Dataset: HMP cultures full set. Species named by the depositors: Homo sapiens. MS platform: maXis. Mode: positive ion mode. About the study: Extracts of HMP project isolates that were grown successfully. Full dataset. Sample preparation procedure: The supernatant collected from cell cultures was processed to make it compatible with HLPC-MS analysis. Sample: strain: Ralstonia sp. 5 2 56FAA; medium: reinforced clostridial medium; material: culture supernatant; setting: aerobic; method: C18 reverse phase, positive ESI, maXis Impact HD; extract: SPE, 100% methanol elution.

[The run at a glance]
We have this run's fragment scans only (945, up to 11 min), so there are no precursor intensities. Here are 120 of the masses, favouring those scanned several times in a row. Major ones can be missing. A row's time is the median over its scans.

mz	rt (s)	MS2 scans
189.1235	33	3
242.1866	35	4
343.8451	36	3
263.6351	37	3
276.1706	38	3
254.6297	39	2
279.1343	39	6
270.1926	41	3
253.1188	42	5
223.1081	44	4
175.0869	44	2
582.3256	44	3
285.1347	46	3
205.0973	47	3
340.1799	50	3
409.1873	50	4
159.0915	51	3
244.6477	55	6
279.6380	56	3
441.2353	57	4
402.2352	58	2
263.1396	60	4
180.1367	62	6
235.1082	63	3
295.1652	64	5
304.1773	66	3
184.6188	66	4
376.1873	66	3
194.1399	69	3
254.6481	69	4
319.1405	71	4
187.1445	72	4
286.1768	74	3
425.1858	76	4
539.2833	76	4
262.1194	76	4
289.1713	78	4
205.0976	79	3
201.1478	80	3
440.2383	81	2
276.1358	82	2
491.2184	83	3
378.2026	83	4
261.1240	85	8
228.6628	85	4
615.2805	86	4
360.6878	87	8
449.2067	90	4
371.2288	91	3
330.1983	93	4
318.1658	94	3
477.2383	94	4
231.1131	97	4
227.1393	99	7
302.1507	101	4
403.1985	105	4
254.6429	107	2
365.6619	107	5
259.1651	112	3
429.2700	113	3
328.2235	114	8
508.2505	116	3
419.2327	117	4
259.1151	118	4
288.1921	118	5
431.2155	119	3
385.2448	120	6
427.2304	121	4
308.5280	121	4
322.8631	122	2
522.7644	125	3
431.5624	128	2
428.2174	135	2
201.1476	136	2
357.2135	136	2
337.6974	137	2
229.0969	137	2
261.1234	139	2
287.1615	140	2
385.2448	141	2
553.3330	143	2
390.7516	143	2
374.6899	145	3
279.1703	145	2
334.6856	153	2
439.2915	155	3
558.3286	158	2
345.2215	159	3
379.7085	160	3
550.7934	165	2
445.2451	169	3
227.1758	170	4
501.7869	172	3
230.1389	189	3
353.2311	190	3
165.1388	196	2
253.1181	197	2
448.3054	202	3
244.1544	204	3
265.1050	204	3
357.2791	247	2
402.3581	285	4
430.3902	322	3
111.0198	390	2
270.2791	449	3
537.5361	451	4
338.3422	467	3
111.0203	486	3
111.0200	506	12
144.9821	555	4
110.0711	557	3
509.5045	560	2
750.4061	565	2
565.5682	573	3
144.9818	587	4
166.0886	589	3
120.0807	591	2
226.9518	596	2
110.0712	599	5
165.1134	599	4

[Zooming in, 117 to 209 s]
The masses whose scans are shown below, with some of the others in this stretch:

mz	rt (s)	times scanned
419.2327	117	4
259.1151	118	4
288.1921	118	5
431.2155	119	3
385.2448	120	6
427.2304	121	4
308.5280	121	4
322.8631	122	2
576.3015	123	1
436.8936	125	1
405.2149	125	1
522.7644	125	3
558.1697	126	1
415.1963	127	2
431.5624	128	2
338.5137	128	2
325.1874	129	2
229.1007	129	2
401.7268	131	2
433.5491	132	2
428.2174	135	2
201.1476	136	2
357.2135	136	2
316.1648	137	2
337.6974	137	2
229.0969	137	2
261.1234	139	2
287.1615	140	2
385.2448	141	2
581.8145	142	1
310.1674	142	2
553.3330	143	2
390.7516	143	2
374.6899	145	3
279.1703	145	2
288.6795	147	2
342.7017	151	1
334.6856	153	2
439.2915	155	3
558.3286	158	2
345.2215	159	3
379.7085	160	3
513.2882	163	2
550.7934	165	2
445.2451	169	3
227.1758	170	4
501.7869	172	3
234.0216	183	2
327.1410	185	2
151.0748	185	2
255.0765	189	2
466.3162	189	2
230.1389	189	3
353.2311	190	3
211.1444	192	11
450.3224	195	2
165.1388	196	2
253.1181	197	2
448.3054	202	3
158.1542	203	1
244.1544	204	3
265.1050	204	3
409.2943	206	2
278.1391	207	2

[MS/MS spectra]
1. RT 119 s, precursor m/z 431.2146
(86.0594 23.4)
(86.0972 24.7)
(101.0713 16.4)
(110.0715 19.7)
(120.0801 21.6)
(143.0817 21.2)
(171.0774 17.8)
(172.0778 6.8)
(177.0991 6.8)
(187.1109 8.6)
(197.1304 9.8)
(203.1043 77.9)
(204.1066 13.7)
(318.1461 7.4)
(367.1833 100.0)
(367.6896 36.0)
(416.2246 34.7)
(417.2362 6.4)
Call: Tentative composition C18H31N4O8+. This scan alone may not settle the call. Confidence 0.57.
Assigned peaks: 86.0594 C4H8NO+; 86.0972 C5H12N+; 101.0713 C4H9N2O+; 110.0715 C5H8N3+; 143.0817 C6H11N2O2+; 171.0774 C7H11N2O3+; 187.1109 C13H15O+; 203.1043 C11H13N3O+•; 318.1461 C16H20N3O4+

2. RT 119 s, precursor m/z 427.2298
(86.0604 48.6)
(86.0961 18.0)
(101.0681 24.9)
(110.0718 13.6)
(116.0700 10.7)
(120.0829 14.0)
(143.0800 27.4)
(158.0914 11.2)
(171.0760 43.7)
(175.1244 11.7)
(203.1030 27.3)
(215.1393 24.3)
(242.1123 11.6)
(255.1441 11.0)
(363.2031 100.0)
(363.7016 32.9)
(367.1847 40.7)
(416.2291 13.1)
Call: Small ions: 116.0700 C5H10NO2+, 86.0961 C5H12N+, 86.0604 C4H8NO+. No confident formula. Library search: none.

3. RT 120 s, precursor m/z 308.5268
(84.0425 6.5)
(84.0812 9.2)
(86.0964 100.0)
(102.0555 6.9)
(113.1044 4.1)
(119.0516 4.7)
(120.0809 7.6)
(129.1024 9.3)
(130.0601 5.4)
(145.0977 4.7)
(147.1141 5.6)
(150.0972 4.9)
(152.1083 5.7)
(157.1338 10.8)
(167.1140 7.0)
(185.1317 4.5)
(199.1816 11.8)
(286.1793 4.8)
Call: Small ions: 102.0555 C4H8NO2+, 86.0964 C5H12N+, 84.0812 C5H10N+. No confident formula. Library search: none.

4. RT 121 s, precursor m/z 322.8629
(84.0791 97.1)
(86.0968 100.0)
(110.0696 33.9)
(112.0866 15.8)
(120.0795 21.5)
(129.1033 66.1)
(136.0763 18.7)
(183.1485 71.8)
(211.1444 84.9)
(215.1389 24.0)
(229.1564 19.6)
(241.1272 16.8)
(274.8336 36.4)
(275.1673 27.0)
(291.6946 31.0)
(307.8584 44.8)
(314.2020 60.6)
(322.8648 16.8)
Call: Small ions: 86.0968 C5H12N+. No confident formula. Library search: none.

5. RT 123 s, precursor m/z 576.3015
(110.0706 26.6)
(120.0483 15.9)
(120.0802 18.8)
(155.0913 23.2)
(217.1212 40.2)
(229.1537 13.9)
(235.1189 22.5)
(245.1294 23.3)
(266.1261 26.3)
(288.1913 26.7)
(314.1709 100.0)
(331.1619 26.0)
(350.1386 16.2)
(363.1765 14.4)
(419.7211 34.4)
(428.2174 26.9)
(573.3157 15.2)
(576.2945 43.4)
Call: Likely formula C28H41N5O8 ([M+H]+, ion C28H42N5O8+). This scan alone may not settle the call. Confidence 0.71.
Assigned peaks: 110.0706 C5H8N3+; 155.0913 C6H11N4O+; 217.1212 C14H17O2+; 229.1537 C11H21N2O3+; 245.1294 C14H17N2O2+; 288.1913 C13H26N3O4+; 314.1709 C14H24N3O5+; 363.1765 C15H27N2O8+; 428.2174 C23H30N3O5+

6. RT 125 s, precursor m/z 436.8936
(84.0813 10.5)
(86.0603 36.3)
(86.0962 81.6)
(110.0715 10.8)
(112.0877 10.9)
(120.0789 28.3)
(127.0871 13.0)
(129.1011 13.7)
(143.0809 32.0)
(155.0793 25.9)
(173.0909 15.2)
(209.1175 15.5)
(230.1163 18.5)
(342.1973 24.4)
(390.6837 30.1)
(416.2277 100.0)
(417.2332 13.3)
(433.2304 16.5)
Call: Small ions: 143.0809 C6H11N2O2+, 127.0871 C6H11N2O+, 86.0962 C5H12N+, 86.0603 C4H8NO+, 84.0813 C5H10N+. No confident formula. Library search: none.

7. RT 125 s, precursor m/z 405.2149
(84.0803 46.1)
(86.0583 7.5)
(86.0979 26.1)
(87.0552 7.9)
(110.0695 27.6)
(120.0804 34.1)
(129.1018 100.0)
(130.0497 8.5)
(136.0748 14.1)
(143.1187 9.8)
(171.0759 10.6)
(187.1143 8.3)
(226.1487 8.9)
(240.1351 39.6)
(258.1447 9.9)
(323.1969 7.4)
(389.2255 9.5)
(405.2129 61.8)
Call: Tentative composition C20H29N4O5+. This scan alone may not settle the call. Confidence 0.76.
Assigned peaks: 84.0803 C5H10N+; 87.0552 C3H7N2O+; 130.0497 C5H8NO3+; 136.0748 C8H10NO+; 143.1187 C7H15N2O+; 171.0759 C7H11N2O3+; 258.1447 C11H20N3O4+; 323.1969 C17H27N2O4+ (C3H2N2O lost); 405.2129 C20H29N4O5+ (precursor)

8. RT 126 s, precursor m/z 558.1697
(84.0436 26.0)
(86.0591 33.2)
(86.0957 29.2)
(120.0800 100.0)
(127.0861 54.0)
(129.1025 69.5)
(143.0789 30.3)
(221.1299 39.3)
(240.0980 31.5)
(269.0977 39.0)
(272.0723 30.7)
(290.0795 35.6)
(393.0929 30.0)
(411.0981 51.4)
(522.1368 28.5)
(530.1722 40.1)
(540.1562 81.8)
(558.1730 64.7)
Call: Mass differences fit H2O to 540.1562, CO to 530.1722. Small ions: 86.0957 C5H12N+, 86.0591 C4H8NO+. No confident formula. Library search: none.

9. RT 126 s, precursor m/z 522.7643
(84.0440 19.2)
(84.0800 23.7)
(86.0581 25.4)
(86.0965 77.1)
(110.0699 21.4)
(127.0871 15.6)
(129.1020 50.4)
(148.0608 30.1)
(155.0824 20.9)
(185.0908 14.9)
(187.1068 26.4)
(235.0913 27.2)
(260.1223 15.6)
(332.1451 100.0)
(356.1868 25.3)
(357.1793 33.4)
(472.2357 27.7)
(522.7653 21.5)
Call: Small ions: 127.0871 C6H11N2O+, 86.0965 C5H12N+, 84.0800 C5H10N+, 84.0440 C4H6NO+. No confident formula. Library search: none.

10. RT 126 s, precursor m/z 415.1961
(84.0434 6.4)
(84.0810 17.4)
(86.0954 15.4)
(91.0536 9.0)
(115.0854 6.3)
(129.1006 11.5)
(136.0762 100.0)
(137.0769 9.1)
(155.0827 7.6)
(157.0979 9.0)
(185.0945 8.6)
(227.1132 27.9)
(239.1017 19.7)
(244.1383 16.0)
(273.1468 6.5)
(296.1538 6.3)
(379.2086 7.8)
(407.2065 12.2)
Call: Likely formula C21H26N4O5 ([M+H]+, ion C21H27N4O5+). This scan alone may not settle the call. Confidence 0.73.
Assigned peaks: 84.0434 C4H6NO+; 84.0810 C5H10N+; 86.0954 C5H12N+; 91.0536 C7H7+; 115.0854 C5H11N2O+; 136.0762 C8H10NO+; 157.0979 C7H13N2O2+; 227.1132 C9H15N4O3+; 239.1017 C11H15N2O4+

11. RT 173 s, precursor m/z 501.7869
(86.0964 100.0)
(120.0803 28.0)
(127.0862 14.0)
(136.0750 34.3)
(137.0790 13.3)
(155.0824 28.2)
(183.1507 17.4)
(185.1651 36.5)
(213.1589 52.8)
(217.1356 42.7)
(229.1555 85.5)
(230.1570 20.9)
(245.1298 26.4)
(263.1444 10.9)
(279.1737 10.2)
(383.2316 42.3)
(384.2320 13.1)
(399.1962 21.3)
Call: Small ions: 86.0964 C5H12N+. No confident formula. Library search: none.

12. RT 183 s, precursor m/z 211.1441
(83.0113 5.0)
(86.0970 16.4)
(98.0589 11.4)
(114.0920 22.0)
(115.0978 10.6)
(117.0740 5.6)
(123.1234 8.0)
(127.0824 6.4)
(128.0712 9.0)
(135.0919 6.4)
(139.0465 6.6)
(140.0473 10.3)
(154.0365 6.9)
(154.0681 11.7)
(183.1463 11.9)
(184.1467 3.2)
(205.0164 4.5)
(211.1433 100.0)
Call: [M+H]+ of C11H18N2O2; a weak lead is Cyclo(proline-leucine), CC(C)CC1NC(=O)C2CCCN2C1=O or something close to it.

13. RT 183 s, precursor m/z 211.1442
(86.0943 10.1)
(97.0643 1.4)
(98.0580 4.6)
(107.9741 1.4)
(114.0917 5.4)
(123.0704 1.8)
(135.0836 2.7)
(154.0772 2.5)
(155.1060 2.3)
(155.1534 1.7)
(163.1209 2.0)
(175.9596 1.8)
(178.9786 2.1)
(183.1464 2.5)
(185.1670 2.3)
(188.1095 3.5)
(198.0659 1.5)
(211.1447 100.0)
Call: Ion formula C11H19N2O2+; adduct and structure open.

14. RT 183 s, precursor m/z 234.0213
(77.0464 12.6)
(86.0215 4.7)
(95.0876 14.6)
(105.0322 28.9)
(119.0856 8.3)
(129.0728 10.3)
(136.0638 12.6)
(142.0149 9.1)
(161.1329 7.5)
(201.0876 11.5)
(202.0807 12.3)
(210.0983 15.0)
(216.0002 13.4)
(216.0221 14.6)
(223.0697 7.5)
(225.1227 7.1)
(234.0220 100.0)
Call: Ion formula C11H8NO3S+; adduct and structure open. This scan alone may not settle the call.

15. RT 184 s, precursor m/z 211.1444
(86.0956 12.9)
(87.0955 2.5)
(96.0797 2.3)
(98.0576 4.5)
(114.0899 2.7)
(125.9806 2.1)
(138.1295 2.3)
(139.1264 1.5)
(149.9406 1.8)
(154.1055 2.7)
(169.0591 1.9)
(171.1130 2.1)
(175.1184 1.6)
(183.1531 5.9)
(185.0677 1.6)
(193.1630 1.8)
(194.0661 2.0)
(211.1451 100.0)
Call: Likely formula C11H18N2O2 ([M+H]+, ion C11H19N2O2+).

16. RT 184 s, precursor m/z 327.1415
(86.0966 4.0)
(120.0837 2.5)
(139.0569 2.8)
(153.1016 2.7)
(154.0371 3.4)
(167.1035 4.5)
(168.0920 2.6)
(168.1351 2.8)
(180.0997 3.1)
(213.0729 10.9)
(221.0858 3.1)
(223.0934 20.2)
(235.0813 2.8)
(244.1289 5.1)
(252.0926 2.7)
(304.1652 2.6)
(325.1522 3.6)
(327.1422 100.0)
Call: Small ions: 86.0966 C5H12N+. No confident formula. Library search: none.

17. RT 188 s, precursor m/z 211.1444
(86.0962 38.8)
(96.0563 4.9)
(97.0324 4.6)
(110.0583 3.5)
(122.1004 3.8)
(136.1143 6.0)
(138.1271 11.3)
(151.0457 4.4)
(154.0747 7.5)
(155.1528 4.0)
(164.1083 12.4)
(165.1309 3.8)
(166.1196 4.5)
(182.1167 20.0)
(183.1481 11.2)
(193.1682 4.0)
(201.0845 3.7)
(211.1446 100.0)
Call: Likely formula C11H18N2O2 ([M+H]+, ion C11H19N2O2+). Confidence 0.81.
Assigned peaks: 86.0962 C5H12N+; 138.1271 C9H16N+ (C2H3NO2 lost); 155.1528 C9H19N2+ (C2O2 lost); 182.1167 C10H16NO2+ (CH3N lost); 183.1481 C10H19N2O+ (CO lost); 211.1446 C11H19N2O2+ (precursor)

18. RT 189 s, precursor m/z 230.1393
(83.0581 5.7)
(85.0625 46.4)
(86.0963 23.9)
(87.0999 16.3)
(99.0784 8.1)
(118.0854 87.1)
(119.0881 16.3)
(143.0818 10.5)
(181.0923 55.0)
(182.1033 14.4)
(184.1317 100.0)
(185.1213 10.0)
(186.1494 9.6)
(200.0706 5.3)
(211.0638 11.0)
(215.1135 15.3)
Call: Likely formula C11H19NO4 ([M+H]+, ion C11H20NO4+). Confidence 0.78. Class: Carboxylic acids and derivatives. This scan alone may not settle the call.
Assigned peaks: 86.0963 C5H12N+; 118.0854 C5H12NO2+; 184.1317 C10H18NO2+ (CH2O2 lost); 186.1494 C10H20NO2+ (CO2 lost)

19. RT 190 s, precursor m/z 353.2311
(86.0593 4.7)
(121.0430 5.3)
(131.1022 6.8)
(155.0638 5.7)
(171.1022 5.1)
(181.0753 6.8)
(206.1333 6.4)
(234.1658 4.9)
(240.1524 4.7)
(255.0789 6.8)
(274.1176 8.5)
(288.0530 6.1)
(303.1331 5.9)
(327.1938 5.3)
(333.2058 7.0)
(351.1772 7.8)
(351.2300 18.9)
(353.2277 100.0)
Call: Small ions: 86.0593 C4H8NO+. No confident formula. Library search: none.

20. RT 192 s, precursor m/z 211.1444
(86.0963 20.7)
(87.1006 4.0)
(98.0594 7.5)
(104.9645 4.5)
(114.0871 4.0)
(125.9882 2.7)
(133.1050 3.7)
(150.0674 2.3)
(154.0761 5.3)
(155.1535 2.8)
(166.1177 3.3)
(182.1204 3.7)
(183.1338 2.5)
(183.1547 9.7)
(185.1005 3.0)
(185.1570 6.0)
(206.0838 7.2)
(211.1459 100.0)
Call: Small ions: 155.1535 C9H19N2+, 86.0963 C5H12N+. No confident formula. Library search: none.

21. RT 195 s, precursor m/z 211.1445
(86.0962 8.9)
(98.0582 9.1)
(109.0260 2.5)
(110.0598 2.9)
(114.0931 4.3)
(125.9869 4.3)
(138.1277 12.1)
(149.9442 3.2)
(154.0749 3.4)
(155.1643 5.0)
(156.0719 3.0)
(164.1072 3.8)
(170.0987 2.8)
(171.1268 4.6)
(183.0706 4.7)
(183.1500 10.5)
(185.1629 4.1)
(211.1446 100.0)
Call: [M+H]+ of C11H18N2O2; a weak lead is Cyclo(proline-leucine), CC(C)CC1NC(=O)C2CCCN2C1=O or something close to it.

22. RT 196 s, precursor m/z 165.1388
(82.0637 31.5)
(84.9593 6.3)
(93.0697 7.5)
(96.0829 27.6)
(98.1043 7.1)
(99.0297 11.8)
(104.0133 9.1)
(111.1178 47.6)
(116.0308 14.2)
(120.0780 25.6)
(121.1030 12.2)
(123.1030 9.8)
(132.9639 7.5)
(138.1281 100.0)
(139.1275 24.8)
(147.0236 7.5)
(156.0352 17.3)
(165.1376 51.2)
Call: Likely formula C10H16N2 ([M+H]+, ion C10H17N2+). This scan alone may not settle the call. Confidence 0.80.
Assigned peaks: 82.0637 C5H8N+ (C5H9N lost); 93.0697 C7H9+ (C3H8N2 lost); 111.1178 C8H15+ (C2H2N2 lost); 138.1281 C9H16N+ (HCN lost); 165.1376 C10H17N2+ (precursor)

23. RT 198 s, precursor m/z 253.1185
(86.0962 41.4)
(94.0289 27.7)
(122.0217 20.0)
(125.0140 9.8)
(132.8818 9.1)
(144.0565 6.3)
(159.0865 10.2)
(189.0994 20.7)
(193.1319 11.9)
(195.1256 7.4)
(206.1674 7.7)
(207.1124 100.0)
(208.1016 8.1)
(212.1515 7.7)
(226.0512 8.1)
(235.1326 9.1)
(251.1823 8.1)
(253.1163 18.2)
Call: Likely formula C12H16N2O4 ([M+H]+, ion C12H17N2O4+). Confidence 0.87.
Assigned peaks: 86.0962 C5H12N+; 94.0289 C5H4NO+; 207.1124 C11H15N2O2+ (CH2O2 lost); 253.1163 C12H17N2O4+ (precursor)

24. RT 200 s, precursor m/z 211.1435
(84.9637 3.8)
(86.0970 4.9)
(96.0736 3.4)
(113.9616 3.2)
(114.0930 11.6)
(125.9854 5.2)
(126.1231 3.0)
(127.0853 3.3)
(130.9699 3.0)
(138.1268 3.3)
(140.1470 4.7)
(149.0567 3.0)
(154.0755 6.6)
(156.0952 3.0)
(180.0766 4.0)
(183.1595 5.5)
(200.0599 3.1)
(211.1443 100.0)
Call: Tentative composition C11H19N2O2+.

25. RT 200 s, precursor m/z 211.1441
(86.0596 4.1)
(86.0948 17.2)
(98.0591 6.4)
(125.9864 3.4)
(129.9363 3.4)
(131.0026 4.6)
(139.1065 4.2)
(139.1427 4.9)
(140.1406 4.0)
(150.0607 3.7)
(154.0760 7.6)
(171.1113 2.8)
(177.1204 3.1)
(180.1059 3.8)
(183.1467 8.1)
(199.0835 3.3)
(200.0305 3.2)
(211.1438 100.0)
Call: Ion formula C11H19N2O2+; adduct and structure open.

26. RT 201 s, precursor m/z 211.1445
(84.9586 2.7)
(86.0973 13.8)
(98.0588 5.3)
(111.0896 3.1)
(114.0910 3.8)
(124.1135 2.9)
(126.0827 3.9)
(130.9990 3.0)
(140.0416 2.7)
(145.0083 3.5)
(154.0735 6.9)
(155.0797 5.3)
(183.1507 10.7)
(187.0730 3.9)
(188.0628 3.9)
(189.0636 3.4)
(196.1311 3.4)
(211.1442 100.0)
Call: [M+H]+ of C11H18N2O2; a weak lead is Cyclo(proline-leucine), CC(C)CC1NC(=O)C2CCCN2C1=O or something close to it.

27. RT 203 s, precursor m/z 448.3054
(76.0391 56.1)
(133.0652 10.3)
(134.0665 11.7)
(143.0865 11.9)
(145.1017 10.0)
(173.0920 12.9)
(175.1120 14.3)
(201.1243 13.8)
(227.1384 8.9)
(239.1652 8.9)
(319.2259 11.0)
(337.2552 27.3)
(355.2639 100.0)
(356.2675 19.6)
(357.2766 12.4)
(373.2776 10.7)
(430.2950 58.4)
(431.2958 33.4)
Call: Likely formula C26H41NO5 ([M+H]+, ion C26H42NO5+). Confidence 0.84.
Chance of each structure for C26H41NO5 [M+H]+: 7-oxo-glycolithocholate, CC(CCC(=O)NCC(=O)O)C1CCC2C3C(=O)CC4CC(O)CCC4(C)C3CCC12C 0.10; CC(CCC(=O)NCC(=O)O)C1CCC2C3CC(=O)C4CC(O)CCC4(C)C3CCC12C (in silico) 0.07; other 0.83
Assigned peaks: 76.0391 C2H6NO2+; 133.0652 C9H9O+; 143.0865 C11H11+; 145.1017 C11H13+; 175.1120 C12H15O+; 239.1652 C14H23O3+; 319.2259 C20H31O3+; 355.2639 C24H35O2+ (C2H7NO3 lost); 357.2766 C24H37O2+ (C2H5NO3 lost); 430.2950 C26H40NO4+ (H2O lost)

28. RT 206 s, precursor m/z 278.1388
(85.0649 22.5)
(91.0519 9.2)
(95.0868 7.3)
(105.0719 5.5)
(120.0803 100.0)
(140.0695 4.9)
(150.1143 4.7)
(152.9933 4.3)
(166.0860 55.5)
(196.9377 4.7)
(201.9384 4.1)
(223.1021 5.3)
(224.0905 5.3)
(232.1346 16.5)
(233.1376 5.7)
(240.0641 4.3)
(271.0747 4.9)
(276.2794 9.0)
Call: Likely formula C15H19NO4 ([M+H]+, ion C15H20NO4+). This scan alone may not settle the call. Confidence 0.92.
Assigned peaks: 85.0649 C5H9O+; 140.0695 C7H10NO2+; 166.0860 C9H12NO2+; 224.0905 C11H14NO4+ (C4H6 lost)

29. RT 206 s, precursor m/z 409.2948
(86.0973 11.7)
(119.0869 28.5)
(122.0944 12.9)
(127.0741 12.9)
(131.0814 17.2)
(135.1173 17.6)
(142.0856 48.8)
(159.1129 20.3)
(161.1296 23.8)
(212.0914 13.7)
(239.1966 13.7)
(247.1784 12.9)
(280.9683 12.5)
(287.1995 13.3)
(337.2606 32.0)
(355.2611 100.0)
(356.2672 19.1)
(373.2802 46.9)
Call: Mass differences fit 3 H2O to 355.2611. Small ions: 135.1173 C10H15+, 86.0973 C5H12N+. No confident formula. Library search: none.

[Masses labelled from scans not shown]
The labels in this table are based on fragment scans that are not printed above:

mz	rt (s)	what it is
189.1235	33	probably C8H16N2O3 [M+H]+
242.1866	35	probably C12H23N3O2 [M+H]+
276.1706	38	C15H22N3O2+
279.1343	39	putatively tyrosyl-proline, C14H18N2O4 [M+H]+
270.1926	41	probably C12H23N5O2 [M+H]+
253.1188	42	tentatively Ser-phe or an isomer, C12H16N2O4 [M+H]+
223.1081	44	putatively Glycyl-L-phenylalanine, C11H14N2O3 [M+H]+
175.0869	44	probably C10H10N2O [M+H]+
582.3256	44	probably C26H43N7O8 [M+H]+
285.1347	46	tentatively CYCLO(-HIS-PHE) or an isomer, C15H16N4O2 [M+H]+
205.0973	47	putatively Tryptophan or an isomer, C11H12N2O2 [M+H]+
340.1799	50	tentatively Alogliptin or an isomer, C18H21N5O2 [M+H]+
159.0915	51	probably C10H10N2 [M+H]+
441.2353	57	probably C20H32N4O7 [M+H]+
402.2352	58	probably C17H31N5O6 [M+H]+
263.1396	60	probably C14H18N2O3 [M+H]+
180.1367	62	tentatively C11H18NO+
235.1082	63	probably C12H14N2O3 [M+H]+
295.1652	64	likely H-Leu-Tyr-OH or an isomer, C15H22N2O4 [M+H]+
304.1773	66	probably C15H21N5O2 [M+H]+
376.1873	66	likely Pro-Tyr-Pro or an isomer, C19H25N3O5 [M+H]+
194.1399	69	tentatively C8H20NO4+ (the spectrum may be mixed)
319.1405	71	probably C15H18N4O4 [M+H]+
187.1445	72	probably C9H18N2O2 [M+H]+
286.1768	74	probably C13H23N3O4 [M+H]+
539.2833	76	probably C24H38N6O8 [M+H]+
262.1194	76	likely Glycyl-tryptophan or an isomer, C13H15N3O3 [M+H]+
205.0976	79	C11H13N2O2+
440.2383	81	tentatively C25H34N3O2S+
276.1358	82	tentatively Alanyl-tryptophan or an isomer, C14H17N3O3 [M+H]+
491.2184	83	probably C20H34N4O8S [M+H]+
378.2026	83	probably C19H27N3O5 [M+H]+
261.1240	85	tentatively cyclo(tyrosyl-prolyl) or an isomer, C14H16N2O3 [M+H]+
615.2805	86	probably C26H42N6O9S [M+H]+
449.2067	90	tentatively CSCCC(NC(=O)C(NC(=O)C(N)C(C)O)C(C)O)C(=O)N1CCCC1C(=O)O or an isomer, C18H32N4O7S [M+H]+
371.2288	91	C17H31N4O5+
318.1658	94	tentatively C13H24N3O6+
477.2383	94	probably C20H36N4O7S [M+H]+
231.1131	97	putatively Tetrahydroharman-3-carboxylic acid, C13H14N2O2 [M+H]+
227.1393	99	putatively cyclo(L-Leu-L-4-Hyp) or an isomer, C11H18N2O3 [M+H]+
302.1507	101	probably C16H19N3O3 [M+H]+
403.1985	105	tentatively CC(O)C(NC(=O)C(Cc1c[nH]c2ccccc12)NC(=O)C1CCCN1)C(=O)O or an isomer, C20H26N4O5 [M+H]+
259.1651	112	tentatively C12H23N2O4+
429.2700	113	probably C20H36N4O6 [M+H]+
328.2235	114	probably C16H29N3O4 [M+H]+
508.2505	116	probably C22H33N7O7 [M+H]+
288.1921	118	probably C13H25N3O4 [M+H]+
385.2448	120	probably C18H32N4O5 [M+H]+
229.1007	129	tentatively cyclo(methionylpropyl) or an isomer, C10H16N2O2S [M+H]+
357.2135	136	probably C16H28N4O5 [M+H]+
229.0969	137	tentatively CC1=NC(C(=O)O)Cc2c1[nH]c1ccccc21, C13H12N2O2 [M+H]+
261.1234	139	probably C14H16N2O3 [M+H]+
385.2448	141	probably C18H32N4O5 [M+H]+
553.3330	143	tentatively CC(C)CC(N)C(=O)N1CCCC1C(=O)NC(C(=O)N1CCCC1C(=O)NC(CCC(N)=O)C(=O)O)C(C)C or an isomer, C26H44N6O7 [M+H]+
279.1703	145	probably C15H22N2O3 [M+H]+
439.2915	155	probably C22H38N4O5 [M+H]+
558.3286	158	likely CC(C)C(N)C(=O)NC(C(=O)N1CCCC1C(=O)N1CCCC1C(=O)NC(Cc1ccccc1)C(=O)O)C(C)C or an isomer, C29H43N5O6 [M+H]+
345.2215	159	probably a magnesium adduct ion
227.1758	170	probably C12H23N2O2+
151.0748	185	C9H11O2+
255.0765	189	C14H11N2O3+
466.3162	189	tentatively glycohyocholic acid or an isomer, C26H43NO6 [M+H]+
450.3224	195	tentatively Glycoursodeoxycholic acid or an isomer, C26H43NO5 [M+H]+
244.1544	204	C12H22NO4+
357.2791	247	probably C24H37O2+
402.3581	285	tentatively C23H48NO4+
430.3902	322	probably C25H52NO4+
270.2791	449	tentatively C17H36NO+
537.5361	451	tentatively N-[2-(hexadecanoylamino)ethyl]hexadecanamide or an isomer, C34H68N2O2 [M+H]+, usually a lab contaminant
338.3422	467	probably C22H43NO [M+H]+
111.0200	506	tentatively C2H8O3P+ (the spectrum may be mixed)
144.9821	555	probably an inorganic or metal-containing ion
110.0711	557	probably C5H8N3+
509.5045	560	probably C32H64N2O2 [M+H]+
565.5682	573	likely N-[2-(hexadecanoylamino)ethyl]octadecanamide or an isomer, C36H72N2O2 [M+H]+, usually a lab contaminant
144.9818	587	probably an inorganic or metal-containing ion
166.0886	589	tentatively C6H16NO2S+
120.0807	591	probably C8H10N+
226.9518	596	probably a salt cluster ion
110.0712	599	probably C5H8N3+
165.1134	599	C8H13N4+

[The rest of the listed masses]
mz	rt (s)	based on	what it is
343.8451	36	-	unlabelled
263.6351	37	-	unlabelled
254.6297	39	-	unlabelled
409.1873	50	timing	probably [2M+H]+ of the molecule that gives 205.0973 (putatively Tryptophan or an isomer)
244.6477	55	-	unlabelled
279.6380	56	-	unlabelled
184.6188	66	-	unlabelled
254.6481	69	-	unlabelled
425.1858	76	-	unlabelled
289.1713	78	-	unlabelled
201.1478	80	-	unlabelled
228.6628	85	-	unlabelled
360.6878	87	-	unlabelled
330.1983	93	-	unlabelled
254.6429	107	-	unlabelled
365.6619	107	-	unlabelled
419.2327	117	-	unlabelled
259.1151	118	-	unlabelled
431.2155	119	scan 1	tentatively C18H31N4O8+
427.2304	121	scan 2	unlabelled
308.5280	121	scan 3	unlabelled
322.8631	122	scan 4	unlabelled
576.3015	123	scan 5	probably C28H41N5O8 [M+H]+
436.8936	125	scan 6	unlabelled
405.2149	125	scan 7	tentatively C20H29N4O5+
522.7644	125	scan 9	unlabelled
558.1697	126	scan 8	unlabelled
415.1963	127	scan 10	probably C21H26N4O5 [M+H]+
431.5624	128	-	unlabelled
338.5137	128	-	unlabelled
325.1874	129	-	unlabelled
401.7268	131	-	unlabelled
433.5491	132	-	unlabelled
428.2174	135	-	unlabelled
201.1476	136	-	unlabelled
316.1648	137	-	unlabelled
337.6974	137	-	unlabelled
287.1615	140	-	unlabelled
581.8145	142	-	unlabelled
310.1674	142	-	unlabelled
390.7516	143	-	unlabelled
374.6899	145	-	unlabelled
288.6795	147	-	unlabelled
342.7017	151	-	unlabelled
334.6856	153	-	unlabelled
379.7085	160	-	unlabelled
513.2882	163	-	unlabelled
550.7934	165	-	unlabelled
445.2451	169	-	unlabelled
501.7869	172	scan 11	unlabelled
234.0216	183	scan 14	probably C11H8NO3S+
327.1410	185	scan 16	unlabelled
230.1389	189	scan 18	probably C11H19NO4 [M+H]+
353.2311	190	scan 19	unlabelled
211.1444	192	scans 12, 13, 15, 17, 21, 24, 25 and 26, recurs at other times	tentatively Cyclo(proline-leucine) or an isomer, C11H18N2O2 [M+H]+ (perhaps background, or a peak's tail)
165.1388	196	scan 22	probably C10H16N2 [M+H]+
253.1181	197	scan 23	probably C12H16N2O4 [M+H]+
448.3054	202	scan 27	probably C26H41NO5 [M+H]+
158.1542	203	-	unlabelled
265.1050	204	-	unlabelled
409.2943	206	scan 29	unlabelled
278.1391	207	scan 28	probably C15H19NO4 [M+H]+
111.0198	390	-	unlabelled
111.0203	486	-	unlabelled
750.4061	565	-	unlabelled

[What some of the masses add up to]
- At 47 s, 2 masses probably come from one molecule, putatively Tryptophan or an isomer (C11H12N2O2): 205.0973 [M+H]+ and 409.1873 [2M+H]+.